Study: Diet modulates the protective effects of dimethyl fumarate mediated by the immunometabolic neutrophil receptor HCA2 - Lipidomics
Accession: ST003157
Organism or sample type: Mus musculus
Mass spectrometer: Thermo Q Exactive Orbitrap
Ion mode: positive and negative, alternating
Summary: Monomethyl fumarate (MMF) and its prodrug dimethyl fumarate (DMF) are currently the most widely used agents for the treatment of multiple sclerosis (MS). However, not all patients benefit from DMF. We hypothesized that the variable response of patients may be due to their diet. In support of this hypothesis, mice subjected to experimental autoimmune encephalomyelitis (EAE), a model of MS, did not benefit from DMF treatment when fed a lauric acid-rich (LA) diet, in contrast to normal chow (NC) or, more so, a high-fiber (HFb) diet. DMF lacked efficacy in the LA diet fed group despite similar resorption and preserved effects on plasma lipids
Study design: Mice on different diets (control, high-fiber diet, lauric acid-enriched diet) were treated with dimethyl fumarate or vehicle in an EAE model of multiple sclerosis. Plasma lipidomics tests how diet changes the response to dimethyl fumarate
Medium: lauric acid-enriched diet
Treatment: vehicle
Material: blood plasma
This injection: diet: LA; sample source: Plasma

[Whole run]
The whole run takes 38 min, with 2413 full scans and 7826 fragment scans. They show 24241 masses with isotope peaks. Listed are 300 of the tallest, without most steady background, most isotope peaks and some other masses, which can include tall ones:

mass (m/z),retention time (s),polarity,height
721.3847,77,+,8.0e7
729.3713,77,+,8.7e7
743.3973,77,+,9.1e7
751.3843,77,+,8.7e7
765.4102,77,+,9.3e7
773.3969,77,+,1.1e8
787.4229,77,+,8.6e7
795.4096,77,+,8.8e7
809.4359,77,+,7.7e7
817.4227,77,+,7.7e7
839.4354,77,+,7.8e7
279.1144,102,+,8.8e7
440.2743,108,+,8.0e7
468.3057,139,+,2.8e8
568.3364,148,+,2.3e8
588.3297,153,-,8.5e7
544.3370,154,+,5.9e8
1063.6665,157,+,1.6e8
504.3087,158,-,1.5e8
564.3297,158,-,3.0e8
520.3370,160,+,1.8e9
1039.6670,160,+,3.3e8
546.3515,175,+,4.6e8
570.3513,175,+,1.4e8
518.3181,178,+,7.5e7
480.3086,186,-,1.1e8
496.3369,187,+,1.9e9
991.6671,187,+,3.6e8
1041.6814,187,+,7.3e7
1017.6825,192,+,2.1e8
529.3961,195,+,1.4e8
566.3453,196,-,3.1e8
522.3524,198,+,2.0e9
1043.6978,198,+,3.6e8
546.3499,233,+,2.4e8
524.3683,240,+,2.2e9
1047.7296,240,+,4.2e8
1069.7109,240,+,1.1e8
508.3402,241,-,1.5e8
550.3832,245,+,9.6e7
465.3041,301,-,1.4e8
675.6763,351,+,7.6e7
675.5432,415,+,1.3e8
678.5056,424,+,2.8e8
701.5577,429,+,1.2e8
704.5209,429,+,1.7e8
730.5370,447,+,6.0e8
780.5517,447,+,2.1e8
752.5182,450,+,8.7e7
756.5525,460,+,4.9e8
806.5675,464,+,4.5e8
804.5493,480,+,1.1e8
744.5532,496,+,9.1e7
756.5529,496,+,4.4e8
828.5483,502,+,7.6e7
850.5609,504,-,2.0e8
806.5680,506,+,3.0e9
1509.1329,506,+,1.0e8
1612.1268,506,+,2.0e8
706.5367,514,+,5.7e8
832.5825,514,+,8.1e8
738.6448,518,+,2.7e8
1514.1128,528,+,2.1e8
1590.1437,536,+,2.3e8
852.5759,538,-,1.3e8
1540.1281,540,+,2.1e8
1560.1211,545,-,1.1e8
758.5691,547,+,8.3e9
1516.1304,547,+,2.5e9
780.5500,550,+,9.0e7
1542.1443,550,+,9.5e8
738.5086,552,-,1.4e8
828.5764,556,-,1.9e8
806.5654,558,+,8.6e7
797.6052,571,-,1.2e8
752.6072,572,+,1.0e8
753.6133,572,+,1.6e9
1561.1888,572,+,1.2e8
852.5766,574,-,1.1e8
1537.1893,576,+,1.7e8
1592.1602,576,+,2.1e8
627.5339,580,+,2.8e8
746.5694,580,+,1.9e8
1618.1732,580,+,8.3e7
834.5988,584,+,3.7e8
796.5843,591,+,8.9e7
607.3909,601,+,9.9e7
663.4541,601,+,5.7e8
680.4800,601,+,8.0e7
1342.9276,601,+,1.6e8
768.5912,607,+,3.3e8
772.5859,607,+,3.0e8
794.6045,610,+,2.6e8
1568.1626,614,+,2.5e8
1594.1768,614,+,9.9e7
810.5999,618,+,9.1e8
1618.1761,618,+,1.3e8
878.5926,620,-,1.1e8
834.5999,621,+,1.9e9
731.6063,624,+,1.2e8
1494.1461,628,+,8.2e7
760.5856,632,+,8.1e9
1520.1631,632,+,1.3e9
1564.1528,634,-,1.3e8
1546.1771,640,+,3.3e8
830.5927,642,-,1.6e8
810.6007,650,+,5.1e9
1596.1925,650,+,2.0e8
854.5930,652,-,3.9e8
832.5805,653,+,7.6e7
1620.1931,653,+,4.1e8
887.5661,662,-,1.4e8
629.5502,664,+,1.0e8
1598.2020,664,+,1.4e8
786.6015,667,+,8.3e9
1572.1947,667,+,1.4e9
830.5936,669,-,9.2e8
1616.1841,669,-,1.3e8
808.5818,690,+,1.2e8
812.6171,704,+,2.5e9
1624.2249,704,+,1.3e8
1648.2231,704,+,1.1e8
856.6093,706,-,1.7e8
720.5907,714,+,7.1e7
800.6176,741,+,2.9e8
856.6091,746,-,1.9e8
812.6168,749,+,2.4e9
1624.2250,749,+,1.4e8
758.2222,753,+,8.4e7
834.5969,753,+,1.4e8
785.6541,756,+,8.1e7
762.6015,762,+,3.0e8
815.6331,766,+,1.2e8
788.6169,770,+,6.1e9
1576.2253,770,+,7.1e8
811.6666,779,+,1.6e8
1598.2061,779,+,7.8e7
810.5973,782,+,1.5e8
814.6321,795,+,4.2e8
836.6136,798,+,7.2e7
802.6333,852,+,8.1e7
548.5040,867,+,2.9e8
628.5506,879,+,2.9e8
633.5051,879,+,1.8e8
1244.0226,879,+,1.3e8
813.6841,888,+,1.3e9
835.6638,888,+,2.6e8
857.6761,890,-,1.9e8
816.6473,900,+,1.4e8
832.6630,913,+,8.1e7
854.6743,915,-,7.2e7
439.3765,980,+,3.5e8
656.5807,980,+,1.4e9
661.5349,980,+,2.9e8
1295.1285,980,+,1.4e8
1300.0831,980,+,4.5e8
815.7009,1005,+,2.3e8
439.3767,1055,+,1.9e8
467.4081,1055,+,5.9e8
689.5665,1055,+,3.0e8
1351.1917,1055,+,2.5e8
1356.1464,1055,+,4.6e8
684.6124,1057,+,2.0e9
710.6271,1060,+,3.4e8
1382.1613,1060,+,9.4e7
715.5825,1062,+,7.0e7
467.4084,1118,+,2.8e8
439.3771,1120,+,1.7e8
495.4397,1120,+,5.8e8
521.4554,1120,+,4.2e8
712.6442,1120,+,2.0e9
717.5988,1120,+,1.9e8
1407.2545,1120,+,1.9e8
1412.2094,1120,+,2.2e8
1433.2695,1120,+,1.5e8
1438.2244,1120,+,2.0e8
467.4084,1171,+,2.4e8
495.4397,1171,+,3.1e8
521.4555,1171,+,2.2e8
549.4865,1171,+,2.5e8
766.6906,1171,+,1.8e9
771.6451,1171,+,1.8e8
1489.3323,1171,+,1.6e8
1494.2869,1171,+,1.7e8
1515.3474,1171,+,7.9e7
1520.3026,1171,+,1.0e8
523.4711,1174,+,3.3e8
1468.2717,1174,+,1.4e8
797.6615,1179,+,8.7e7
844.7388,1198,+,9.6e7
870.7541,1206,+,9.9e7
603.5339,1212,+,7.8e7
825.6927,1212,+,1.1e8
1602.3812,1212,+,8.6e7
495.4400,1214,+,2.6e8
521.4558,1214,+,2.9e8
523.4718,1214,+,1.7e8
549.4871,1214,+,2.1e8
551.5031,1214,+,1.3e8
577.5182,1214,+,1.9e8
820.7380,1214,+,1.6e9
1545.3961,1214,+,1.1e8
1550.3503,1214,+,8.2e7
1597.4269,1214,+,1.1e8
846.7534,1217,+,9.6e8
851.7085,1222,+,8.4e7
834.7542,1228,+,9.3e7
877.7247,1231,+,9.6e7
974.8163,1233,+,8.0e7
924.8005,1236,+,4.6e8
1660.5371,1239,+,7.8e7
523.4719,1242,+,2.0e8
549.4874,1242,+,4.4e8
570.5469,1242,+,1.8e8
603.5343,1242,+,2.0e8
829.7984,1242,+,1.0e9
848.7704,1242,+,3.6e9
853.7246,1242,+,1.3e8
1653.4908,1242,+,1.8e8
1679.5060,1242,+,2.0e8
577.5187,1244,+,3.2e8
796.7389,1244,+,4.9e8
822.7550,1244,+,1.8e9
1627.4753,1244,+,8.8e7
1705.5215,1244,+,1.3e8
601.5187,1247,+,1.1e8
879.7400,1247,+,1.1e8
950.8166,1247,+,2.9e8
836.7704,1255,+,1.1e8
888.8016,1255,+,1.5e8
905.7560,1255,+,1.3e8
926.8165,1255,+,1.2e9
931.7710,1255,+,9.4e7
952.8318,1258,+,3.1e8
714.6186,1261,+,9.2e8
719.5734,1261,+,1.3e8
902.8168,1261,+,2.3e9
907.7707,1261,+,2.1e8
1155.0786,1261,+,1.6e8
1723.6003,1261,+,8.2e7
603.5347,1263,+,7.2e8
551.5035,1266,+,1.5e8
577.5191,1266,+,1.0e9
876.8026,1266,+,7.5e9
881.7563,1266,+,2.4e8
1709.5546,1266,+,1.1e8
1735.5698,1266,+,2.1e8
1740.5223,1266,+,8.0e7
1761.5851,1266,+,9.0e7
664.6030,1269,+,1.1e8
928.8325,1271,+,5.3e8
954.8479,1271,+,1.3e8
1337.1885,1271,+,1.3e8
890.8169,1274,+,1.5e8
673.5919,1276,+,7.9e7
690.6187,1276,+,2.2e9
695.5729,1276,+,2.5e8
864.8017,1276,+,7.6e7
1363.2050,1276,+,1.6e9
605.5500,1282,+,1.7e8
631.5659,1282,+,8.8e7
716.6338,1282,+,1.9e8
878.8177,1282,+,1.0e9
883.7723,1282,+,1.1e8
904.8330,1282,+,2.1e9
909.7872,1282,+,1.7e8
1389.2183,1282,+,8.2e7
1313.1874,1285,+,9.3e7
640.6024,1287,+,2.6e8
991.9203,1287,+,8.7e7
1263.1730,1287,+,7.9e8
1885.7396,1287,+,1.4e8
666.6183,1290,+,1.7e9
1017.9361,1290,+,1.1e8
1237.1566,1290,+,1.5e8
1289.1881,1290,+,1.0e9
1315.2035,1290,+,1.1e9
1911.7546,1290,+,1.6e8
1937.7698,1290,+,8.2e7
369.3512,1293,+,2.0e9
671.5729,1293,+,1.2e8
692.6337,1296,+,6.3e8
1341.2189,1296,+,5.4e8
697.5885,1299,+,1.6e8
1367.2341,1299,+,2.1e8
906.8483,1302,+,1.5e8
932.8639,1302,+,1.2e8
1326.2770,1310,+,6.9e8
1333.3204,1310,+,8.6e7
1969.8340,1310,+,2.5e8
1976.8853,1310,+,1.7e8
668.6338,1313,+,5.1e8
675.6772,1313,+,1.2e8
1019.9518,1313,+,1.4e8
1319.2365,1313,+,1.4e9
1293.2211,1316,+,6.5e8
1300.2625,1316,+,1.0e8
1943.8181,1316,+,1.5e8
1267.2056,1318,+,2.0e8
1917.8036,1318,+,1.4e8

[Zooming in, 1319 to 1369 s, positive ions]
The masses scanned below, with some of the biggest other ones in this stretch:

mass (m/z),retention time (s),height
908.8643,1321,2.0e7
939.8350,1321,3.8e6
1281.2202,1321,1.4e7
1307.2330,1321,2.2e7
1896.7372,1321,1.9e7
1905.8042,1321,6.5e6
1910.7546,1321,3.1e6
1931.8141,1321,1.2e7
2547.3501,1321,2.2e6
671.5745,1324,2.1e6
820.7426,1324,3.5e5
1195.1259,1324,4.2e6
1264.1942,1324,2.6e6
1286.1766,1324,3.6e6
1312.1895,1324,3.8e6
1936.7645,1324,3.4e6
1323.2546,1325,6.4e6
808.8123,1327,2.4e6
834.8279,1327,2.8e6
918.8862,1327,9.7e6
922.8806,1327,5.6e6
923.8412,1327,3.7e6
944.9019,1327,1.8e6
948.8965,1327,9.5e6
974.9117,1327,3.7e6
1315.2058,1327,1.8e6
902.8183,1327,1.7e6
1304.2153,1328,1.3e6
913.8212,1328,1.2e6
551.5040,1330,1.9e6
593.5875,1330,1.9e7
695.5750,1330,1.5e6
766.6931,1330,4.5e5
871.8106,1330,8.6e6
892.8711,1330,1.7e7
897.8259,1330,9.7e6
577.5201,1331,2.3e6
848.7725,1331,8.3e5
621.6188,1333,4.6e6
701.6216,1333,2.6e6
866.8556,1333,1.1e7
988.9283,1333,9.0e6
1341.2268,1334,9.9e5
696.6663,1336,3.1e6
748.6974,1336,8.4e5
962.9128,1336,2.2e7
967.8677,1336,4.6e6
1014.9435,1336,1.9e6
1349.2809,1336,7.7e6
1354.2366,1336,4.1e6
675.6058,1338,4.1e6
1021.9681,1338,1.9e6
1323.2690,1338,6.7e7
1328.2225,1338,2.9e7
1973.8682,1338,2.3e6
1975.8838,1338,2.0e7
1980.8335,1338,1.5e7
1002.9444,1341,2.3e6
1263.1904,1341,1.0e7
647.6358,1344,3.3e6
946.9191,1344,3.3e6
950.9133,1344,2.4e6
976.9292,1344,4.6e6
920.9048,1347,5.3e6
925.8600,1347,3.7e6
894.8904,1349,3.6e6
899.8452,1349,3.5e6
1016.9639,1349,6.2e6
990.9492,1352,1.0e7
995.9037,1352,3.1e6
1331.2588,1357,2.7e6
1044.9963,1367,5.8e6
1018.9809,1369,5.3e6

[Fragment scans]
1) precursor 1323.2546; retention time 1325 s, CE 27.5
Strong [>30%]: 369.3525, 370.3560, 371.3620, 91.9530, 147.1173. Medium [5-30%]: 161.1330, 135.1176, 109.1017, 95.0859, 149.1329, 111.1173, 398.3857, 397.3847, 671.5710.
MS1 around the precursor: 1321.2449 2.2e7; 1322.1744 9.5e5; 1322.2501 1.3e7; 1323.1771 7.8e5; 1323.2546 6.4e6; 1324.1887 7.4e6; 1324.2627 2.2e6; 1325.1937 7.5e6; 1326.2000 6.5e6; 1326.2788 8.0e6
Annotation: By mass alone: 161.1330 C12H17+, 149.1329 C11H17+, 147.1173 C11H15+, 135.1176 C10H15+, 111.1173 C8H15+, 109.1017 C8H13+, 95.0859 C7H11+. Formula: undetermined. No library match.

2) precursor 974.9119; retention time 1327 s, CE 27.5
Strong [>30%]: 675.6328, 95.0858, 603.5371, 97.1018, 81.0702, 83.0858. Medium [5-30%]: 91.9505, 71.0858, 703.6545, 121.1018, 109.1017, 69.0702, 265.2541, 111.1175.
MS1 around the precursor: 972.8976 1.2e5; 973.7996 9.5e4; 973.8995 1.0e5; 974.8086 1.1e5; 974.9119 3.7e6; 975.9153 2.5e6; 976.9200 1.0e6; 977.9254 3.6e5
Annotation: The ion is C62H120NO6+. Likely class: Glycerolipids.
Peak assignments: m/z 69.0702 C5H9+ | m/z 71.0858 C5H11+ | m/z 81.0702 C6H9+ | m/z 83.0858 C6H11+ | m/z 95.0858 C7H11+ | m/z 97.1018 C7H13+ | m/z 109.1017 C8H13+ | m/z 111.1175 C8H15+ | m/z 121.1018 C9H13+ | m/z 265.2541 C18H33O+ | m/z 603.5371 C39H71O4+ | m/z 675.6328 C44H83O4+

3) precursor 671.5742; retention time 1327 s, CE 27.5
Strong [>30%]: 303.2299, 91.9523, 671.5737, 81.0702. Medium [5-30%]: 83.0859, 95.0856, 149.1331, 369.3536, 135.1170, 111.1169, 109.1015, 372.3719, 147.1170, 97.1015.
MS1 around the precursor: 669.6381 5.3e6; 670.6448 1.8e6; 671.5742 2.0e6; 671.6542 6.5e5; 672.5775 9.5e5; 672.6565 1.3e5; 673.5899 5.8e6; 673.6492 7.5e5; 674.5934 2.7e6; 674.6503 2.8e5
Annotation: A weak lead: CE 18:2, C45H76O2, [M+Na]+. Another ion of the same compound would help confirm this.
Peak assignments: m/z 81.0702 C6H9+ | m/z 83.0859 C6H11+ | m/z 95.0856 C7H11+ | m/z 97.1015 C7H13+ | m/z 109.1015 C8H13+ | m/z 111.1169 C8H15+ | m/z 135.1170 C10H15+ | m/z 147.1170 C11H15+ | m/z 149.1331 C11H17+ | m/z 303.2299 C18H32NaO2+ | m/z 671.5737 C45H76NaO2+ precursor

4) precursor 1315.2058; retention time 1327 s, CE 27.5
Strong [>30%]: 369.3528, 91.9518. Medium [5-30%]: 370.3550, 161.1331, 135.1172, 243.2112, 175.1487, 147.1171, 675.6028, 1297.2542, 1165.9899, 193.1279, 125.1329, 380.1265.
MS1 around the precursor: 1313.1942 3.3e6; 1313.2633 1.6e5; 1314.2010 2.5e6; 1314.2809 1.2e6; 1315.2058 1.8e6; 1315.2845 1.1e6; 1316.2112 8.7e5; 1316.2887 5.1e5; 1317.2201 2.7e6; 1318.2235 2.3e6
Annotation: Likely the lipid CE 18:2 (C45H76O2, [2M+NH4]+). Another ion of the same compound would help confirm this.
Peak assignments: m/z 125.1329 C9H17+ | m/z 135.1172 C10H15+ | m/z 147.1171 C11H15+ | m/z 161.1331 C12H17+ | m/z 175.1487 C13H19+ | m/z 243.2112 C18H27+ | m/z 369.3528 C27H45+

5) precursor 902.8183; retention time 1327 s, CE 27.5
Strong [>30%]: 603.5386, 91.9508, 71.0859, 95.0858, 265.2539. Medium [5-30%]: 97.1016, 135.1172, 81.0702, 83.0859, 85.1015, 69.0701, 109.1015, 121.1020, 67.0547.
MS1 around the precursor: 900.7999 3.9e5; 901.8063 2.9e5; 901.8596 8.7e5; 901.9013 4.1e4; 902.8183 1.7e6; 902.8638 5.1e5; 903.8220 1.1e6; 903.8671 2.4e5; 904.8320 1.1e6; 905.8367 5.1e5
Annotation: [M+NH4]+ of TG 54:3, C57H104O6 (rule-based lipid annotation).
Peak assignments: m/z 67.0547 C5H7+ | m/z 69.0701 C5H9+ | m/z 71.0859 C5H11+ | m/z 81.0702 C6H9+ | m/z 83.0859 C6H11+ | m/z 85.1015 C6H13+ | m/z 95.0858 C7H11+ | m/z 97.1016 C7H13+ | m/z 109.1015 C8H13+ | m/z 121.1020 C9H13+ | m/z 135.1172 C10H15+ | m/z 265.2539 C18H33O+ | m/z 603.5386 C39H71O4+

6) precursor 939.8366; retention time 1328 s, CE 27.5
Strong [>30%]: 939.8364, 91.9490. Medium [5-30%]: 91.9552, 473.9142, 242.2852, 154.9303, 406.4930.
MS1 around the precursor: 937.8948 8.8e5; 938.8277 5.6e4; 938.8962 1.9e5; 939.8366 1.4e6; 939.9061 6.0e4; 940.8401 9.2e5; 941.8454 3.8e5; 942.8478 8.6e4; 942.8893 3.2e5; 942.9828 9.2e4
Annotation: The ion is C59H112NaO6+. Another ion of the same compound would help confirm this. Some main peaks are unassigned, so the spectrum may be mixed.

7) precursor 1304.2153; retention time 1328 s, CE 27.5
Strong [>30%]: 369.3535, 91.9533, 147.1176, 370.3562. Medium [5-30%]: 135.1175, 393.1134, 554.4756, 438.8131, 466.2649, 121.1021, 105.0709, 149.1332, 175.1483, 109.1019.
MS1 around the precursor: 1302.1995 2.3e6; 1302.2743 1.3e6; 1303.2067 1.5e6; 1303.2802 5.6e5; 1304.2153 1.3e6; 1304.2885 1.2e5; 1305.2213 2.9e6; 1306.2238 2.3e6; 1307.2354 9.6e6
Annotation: By mass alone: 149.1332 C11H17+, 147.1176 C11H15+, 135.1175 C10H15+, 121.1021 C9H13+, 109.1019 C8H13+, 105.0709 C8H9+. Formula: undetermined. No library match.

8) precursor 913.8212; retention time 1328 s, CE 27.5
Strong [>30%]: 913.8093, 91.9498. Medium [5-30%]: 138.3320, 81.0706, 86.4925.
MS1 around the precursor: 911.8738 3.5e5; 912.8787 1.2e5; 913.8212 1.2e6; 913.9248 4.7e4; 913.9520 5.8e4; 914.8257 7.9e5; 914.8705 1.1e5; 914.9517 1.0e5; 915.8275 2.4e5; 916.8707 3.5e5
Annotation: The ion is C57H110NaO6+. Another ion of the same compound would help confirm this.

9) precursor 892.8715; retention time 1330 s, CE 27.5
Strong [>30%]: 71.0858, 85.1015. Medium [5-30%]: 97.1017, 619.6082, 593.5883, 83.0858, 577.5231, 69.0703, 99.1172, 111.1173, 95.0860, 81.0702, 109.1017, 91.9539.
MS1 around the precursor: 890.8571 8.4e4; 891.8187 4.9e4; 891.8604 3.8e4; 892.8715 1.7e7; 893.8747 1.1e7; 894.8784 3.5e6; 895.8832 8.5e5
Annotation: Best ion formula, uncertain: C57H114NO5+.
Peak assignments: m/z 69.0703 C5H9+ | m/z 71.0858 C5H11+ | m/z 81.0702 C6H9+ | m/z 83.0858 C6H11+ | m/z 85.1015 C6H13+ | m/z 95.0860 C7H11+ | m/z 97.1017 C7H13+ | m/z 99.1172 C7H15+ | m/z 109.1017 C8H13+ | m/z 111.1173 C8H15+ | m/z 593.5883 C39H77O3+ | m/z 619.6082 C41H79O3+

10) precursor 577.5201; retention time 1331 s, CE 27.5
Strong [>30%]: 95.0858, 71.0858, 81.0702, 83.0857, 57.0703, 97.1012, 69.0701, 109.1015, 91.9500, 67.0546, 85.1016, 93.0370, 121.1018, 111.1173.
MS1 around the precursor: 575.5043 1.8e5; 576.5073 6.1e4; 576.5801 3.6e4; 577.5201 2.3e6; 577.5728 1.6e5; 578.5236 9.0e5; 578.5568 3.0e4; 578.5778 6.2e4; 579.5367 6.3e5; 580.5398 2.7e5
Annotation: The ion is C37H69O4+. Likely class: Glycerolipids.
Peak assignments: m/z 57.0703 C4H9+ | m/z 67.0546 C5H7+ | m/z 69.0701 C5H9+ | m/z 71.0858 C5H11+ | m/z 81.0702 C6H9+ | m/z 83.0857 C6H11+ | m/z 85.1016 C6H13+ | m/z 95.0858 C7H11+ | m/z 97.1012 C7H13+ | m/z 109.1015 C8H13+ | m/z 111.1173 C8H15+ | m/z 121.1018 C9H13+

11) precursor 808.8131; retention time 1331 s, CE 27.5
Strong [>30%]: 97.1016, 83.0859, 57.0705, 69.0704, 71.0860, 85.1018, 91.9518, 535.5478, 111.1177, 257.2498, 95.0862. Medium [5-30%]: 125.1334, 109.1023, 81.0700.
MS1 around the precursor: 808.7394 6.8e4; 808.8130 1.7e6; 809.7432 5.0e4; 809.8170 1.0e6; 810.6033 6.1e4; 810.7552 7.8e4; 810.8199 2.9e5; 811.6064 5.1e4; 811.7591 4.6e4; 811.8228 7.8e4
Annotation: C52H106NO4+; most likely C52H102O4 as [M+NH4]+. No structure assigned.
Peak assignments: m/z 57.0705 C4H9+ | m/z 69.0704 C5H9+ | m/z 71.0860 C5H11+ | m/z 81.0700 C6H9+ | m/z 83.0859 C6H11+ | m/z 85.1018 C6H13+ | m/z 95.0862 C7H11+ | m/z 97.1016 C7H13+ | m/z 109.1023 C8H13+ | m/z 111.1177 C8H15+ | m/z 125.1334 C9H17+ | m/z 257.2498 C16H33O2+ | m/z 535.5478 C36H71O2+
Structure candidates for C52H102O4 [M+NH4]+, most likely first: 2-hexadecanoyloxyicosyl hexadecanoate, CCCCCCCCCCCCCCCCCCC(COC(=O)CCCCCCCCCCCCCCC)OC(=O)CCCCCCCCCCCCCCC: 27% | CCCCCCCCC(CCCCCC)C(=O)OCCCCCCCCCC(C)CCCCCCCCCOC(=O)C(CCCCCC)CCCCCCCC: 6% | other: 67%

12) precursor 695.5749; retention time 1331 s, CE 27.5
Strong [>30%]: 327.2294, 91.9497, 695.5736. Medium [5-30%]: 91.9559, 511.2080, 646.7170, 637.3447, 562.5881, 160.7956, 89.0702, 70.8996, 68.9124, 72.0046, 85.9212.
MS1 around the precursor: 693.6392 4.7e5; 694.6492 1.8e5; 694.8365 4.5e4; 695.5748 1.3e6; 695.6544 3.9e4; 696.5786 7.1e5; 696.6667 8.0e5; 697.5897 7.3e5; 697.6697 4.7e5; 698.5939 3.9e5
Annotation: The ion is C47H76NaO2+. This scan alone may not settle the call. Some main peaks are unassigned, so the spectrum may be mixed.

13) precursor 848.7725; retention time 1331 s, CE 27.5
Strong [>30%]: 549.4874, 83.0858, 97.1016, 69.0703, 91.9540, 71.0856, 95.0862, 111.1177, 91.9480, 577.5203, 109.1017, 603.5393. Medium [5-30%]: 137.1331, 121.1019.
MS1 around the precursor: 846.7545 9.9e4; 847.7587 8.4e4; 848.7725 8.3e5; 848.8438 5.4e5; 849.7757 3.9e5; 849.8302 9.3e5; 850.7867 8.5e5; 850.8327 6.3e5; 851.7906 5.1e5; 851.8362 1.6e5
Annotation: Lipid: TG 50:2 (C53H98O6, [M+NH4]+). Sum composition; the individual chains are not resolved.
Peak assignments: m/z 69.0703 C5H9+ | m/z 71.0856 C5H11+ | m/z 83.0858 C6H11+ | m/z 95.0862 C7H11+ | m/z 97.1016 C7H13+ | m/z 109.1017 C8H13+ | m/z 111.1177 C8H15+ | m/z 121.1019 C9H13+ | m/z 137.1331 C10H17+ | m/z 549.4874 C35H65O4+ | m/z 577.5203 C37H69O4+ | m/z 603.5393 C39H71O4+

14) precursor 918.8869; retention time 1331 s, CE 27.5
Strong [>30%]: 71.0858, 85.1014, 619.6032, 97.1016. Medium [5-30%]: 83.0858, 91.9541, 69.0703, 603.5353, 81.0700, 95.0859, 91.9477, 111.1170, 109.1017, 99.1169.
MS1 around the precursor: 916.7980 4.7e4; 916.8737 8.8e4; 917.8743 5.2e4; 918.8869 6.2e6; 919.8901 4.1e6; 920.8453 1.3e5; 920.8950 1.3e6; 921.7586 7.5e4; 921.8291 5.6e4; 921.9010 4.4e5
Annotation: Best ion formula, uncertain: C59H116NO5+.
Peak assignments: m/z 69.0703 C5H9+ | m/z 71.0858 C5H11+ | m/z 81.0700 C6H9+ | m/z 83.0858 C6H11+ | m/z 85.1014 C6H13+ | m/z 95.0859 C7H11+ | m/z 97.1016 C7H13+ | m/z 99.1169 C7H15+ | m/z 109.1017 C8H13+ | m/z 111.1170 C8H15+ | m/z 619.6032 C41H79O3+

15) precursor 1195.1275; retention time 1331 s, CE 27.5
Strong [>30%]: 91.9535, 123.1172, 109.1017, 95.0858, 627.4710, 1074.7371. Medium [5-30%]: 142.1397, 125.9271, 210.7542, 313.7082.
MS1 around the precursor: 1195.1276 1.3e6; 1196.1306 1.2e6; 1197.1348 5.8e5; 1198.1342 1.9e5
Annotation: By mass alone: 123.1172 C9H15+, 109.1017 C8H13+, 95.0858 C7H11+. Formula: undetermined. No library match.

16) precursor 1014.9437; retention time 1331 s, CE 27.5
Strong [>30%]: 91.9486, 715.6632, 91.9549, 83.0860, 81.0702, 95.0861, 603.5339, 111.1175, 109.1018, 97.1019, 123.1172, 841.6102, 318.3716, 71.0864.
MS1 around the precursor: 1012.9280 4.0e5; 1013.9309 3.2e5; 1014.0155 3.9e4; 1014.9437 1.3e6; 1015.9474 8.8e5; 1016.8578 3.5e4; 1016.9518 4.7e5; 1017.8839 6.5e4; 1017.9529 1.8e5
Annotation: Level 3: TG 62:3 | C65H120O6 | [M+NH4]+. Sum composition; the individual chains are not resolved.
Peak assignments: m/z 71.0864 C5H11+ | m/z 81.0702 C6H9+ | m/z 83.0860 C6H11+ | m/z 95.0861 C7H11+ | m/z 97.1019 C7H13+ | m/z 109.1018 C8H13+ | m/z 111.1175 C8H15+ | m/z 123.1172 C9H15+ | m/z 603.5339 C39H71O4+ | m/z 715.6632 C47H87O4+

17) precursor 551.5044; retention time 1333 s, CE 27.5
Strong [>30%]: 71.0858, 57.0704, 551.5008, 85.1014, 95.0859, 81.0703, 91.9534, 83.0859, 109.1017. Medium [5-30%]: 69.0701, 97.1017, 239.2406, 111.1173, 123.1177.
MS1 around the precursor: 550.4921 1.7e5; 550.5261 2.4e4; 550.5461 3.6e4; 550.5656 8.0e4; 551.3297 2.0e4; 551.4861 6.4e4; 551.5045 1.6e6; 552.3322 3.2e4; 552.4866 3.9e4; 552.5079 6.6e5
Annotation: The ion is C35H67O4+. Likely class: Glycerolipids.
Peak assignments: m/z 57.0704 C4H9+ | m/z 69.0701 C5H9+ | m/z 71.0858 C5H11+ | m/z 81.0703 C6H9+ | m/z 83.0859 C6H11+ | m/z 85.1014 C6H13+ | m/z 95.0859 C7H11+ | m/z 97.1017 C7H13+ | m/z 109.1017 C8H13+ | m/z 111.1173 C8H15+ | m/z 123.1177 C9H15+ | m/z 551.5008 C35H67O4+ precursor

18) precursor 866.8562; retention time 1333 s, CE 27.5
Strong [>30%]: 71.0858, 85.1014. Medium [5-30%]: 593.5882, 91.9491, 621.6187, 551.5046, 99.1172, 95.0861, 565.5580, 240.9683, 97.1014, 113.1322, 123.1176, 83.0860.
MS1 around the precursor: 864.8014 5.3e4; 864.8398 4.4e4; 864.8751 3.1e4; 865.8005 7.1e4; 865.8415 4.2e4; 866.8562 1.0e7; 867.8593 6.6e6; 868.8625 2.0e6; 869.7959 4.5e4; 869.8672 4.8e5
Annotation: C55H112NO5+; most likely C55H108O5 as [M+NH4]+. No structure assigned.
Peak assignments: m/z 71.0858 C5H11+ | m/z 83.0860 C6H11+ | m/z 85.1014 C6H13+ | m/z 95.0861 C7H11+ | m/z 97.1014 C7H13+ | m/z 99.1172 C7H15+ | m/z 113.1322 C8H17+ | m/z 123.1176 C9H15+ | m/z 565.5580 C37H73O3+ | m/z 593.5882 C39H77O3+ | m/z 621.6187 C41H81O3+

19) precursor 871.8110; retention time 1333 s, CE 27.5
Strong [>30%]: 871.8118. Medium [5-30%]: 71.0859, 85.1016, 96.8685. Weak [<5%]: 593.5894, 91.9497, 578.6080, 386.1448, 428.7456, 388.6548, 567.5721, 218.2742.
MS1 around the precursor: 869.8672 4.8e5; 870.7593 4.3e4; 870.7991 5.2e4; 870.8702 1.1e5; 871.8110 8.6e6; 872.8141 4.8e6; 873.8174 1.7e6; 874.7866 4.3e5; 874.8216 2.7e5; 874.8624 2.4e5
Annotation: Elutes with scan 18, and the two masses fit one molecule, C55H108O5, as [M+NH4]+ there and [M+Na]+ here. The ion is then C55H108NaO5+.
Peak assignments: m/z 71.0859 C5H11+ | m/z 85.1016 C6H13+ | m/z 567.5721 C37H75O3+ | m/z 593.5894 C39H77O3+ | m/z 871.8118 C55H108NaO5+ precursor

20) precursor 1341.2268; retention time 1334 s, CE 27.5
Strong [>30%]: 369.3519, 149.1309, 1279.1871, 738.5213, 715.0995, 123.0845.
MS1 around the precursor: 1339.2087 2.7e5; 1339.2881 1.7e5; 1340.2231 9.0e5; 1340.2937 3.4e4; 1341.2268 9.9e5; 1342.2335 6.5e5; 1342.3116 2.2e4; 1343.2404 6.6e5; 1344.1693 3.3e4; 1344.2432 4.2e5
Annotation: Best ion formula, uncertain: C90H159NNaO4+. Another ion of the same compound would help confirm this.

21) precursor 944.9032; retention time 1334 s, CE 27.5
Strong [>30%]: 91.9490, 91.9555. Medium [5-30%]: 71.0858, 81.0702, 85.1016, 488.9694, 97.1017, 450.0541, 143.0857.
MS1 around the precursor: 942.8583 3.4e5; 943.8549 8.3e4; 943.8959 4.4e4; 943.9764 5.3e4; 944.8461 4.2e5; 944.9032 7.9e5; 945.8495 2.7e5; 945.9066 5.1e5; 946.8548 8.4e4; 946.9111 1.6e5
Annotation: By mass alone: 97.1017 C7H13+, 85.1016 C6H13+, 81.0702 C6H9+, 71.0858 C5H11+. Formula: undetermined. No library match.

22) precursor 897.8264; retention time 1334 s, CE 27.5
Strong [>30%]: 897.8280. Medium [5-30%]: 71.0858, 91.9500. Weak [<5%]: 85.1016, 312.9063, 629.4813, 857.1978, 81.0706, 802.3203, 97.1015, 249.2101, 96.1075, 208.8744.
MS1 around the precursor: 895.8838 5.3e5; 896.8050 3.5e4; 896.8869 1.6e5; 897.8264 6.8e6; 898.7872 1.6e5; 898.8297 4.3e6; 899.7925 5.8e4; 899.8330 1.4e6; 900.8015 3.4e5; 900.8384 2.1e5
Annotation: Best ion formula, uncertain: C57H110NaO5+. This scan alone may not settle the call.

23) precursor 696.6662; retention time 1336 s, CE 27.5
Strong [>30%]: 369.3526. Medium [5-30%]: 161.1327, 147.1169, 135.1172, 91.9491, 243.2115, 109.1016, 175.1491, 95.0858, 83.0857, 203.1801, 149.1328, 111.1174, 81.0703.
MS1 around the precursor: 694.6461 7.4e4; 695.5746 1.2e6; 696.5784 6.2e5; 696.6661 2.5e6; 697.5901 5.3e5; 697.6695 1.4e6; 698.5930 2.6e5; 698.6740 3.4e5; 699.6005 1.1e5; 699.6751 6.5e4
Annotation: Lipid: CE 20:1 (C47H82O2, [M+NH4]+). The chain is known only by its carbons and double bonds.
Peak assignments: m/z 81.0703 C6H9+ | m/z 83.0857 C6H11+ | m/z 95.0858 C7H11+ | m/z 109.1016 C8H13+ | m/z 111.1174 C8H15+ | m/z 135.1172 C10H15+ | m/z 147.1169 C11H15+ | m/z 149.1328 C11H17+ | m/z 161.1327 C12H17+ | m/z 175.1491 C13H19+ | m/z 203.1801 C15H23+ | m/z 243.2115 C18H27+ | m/z 369.3526 C27H45+

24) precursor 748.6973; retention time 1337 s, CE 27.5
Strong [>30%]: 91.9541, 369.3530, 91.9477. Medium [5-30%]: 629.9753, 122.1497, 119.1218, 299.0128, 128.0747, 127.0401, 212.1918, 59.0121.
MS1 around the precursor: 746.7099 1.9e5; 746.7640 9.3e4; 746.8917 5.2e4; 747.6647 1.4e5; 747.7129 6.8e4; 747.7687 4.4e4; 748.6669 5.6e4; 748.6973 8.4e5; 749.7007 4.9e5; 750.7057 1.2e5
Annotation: Lipid: CE 24:3 (C51H86O2, [M+NH4]+).
Peak assignments: m/z 59.0121 C2H3O2+ | m/z 369.3530 C27H45+

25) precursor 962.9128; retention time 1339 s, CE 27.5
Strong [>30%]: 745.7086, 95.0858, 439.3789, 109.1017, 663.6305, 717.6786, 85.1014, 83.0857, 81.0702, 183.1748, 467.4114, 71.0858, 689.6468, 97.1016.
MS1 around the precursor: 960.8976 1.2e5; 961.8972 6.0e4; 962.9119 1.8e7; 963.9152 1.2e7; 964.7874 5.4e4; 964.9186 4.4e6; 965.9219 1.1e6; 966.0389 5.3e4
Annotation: [M+NH4]+ of TG 58:1, C61H116O6 (rule-based lipid annotation).
Peak assignments: m/z 71.0858 C5H11+ | m/z 81.0702 C6H9+ | m/z 83.0857 C6H11+ | m/z 85.1014 C6H13+ | m/z 95.0858 C7H11+ | m/z 97.1016 C7H13+ | m/z 109.1017 C8H13+ | m/z 183.1748 C12H23O+ | m/z 439.3789 C27H51O4+ | m/z 467.4114 C29H55O4+ | m/z 663.6305 C43H83O4+ | m/z 689.6468 C45H85O4+ | m/z 717.6786 C47H89O4+ | m/z 745.7086 C49H93O4+

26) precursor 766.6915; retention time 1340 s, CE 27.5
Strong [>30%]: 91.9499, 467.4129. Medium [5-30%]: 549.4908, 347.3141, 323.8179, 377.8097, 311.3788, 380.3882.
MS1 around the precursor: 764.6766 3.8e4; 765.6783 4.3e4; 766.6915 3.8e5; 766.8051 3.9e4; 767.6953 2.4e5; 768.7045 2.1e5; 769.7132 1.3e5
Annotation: Best ion formula, uncertain: C47H92NO6+. Some main peaks are unassigned, so the spectrum may be mixed.

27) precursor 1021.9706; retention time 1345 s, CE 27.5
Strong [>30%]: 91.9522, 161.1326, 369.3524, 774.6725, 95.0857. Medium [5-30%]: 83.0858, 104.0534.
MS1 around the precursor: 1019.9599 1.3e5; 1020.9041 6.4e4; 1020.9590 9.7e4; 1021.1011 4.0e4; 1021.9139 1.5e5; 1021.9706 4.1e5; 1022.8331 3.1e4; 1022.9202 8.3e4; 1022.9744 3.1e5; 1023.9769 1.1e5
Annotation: By mass alone: 95.0857 C7H11+, 83.0858 C6H11+. Formula: undetermined. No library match.

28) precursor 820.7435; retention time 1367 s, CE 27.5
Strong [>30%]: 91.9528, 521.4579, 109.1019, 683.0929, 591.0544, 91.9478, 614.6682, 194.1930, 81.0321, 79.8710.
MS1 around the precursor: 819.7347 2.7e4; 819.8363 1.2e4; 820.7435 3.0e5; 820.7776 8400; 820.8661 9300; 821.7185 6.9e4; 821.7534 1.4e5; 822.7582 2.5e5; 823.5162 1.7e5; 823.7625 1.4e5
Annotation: Best ion formula, uncertain: C51H98NO6+. This scan alone may not settle the call. Some main peaks are unassigned, so the spectrum may be mixed.

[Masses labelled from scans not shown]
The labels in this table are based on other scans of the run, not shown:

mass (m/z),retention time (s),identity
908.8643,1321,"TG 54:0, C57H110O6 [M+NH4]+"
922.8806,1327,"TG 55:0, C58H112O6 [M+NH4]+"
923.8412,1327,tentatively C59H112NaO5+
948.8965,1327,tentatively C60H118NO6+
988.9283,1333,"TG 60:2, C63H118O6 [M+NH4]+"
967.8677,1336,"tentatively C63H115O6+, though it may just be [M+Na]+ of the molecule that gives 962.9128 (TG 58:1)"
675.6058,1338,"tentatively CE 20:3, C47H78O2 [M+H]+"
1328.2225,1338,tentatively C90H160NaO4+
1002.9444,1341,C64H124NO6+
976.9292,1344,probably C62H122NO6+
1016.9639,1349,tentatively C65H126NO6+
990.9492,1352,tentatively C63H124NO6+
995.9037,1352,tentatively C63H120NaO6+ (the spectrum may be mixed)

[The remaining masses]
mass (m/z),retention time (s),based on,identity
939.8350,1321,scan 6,probably C59H112NaO6+ (the spectrum may be mixed)
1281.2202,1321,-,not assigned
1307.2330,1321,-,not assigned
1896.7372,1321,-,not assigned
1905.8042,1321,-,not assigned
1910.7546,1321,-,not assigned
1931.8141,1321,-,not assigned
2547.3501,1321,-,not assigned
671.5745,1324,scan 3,"tentatively CE 18:2, C45H76O2 [M+Na]+"
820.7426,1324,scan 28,tentatively C51H98NO6+ (the spectrum may be mixed)
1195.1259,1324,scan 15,not assigned
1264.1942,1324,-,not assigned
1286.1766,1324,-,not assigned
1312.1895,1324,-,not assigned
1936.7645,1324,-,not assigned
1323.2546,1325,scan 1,not assigned
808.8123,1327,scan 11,probably C52H102O4 [M+NH4]+
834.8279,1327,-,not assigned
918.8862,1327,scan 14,tentatively C59H116NO5+
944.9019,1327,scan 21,not assigned
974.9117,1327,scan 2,C62H120NO6+
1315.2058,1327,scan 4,"likely CE 18:2, C45H76O2 [2M+NH4]+"
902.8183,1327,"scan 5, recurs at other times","TG 54:3, C57H104O6 [M+NH4]+ (perhaps background, or a peak's tail)"
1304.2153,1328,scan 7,not assigned
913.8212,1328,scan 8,probably C57H110NaO6+
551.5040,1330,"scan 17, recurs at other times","C35H67O4+ (perhaps background, or a peak's tail)"
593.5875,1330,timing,probably an in-source fragment of the molecule that gives 866.8556 (C55H108O5)
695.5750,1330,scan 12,probably C47H76NaO2+ (the spectrum may be mixed)
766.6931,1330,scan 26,tentatively C47H92NO6+ (the spectrum may be mixed)
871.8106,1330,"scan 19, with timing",probably [M+Na]+ of the molecule that gives 866.8556 (C55H108O5)
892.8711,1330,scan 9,tentatively C57H114NO5+
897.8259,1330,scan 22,tentatively C57H110NaO5+
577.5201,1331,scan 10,C37H69O4+
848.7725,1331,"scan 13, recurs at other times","TG 50:2, C53H98O6 [M+NH4]+ (perhaps background, or a peak's tail)"
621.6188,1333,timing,probably an in-source fragment of the molecule that gives 866.8556 (C55H108O5)
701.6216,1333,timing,probably [M+Na]+ of the molecule that gives 696.6663 (CE 20:1)
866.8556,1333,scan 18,probably C55H108O5 [M+NH4]+
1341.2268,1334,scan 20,tentatively C90H159NNaO4+
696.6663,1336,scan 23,"CE 20:1, C47H82O2 [M+NH4]+"
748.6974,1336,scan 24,"CE 24:3, C51H86O2 [M+NH4]+"
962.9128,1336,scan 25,"TG 58:1, C61H116O6 [M+NH4]+"
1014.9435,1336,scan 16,"TG 62:3, C65H120O6 [M+NH4]+"
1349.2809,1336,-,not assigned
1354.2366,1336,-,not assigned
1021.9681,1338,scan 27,not assigned
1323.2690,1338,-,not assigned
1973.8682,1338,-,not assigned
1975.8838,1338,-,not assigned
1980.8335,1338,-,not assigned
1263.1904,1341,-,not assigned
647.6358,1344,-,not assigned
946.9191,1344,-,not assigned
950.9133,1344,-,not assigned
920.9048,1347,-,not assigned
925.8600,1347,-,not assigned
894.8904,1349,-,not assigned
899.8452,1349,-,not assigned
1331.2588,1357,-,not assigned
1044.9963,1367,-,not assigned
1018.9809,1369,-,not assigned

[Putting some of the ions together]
- At 1333 s, 4 masses probably come from one molecule, C55H108O5: 866.8556 [M+NH4]+, 871.8106 [M+Na]+, 593.5875 fragment and 621.6188 fragment.
- At 1336 s, 2 masses probably come from one molecule, CE 20:1 (C47H82O2): 696.6663 [M+NH4]+ and 701.6216 [M+Na]+.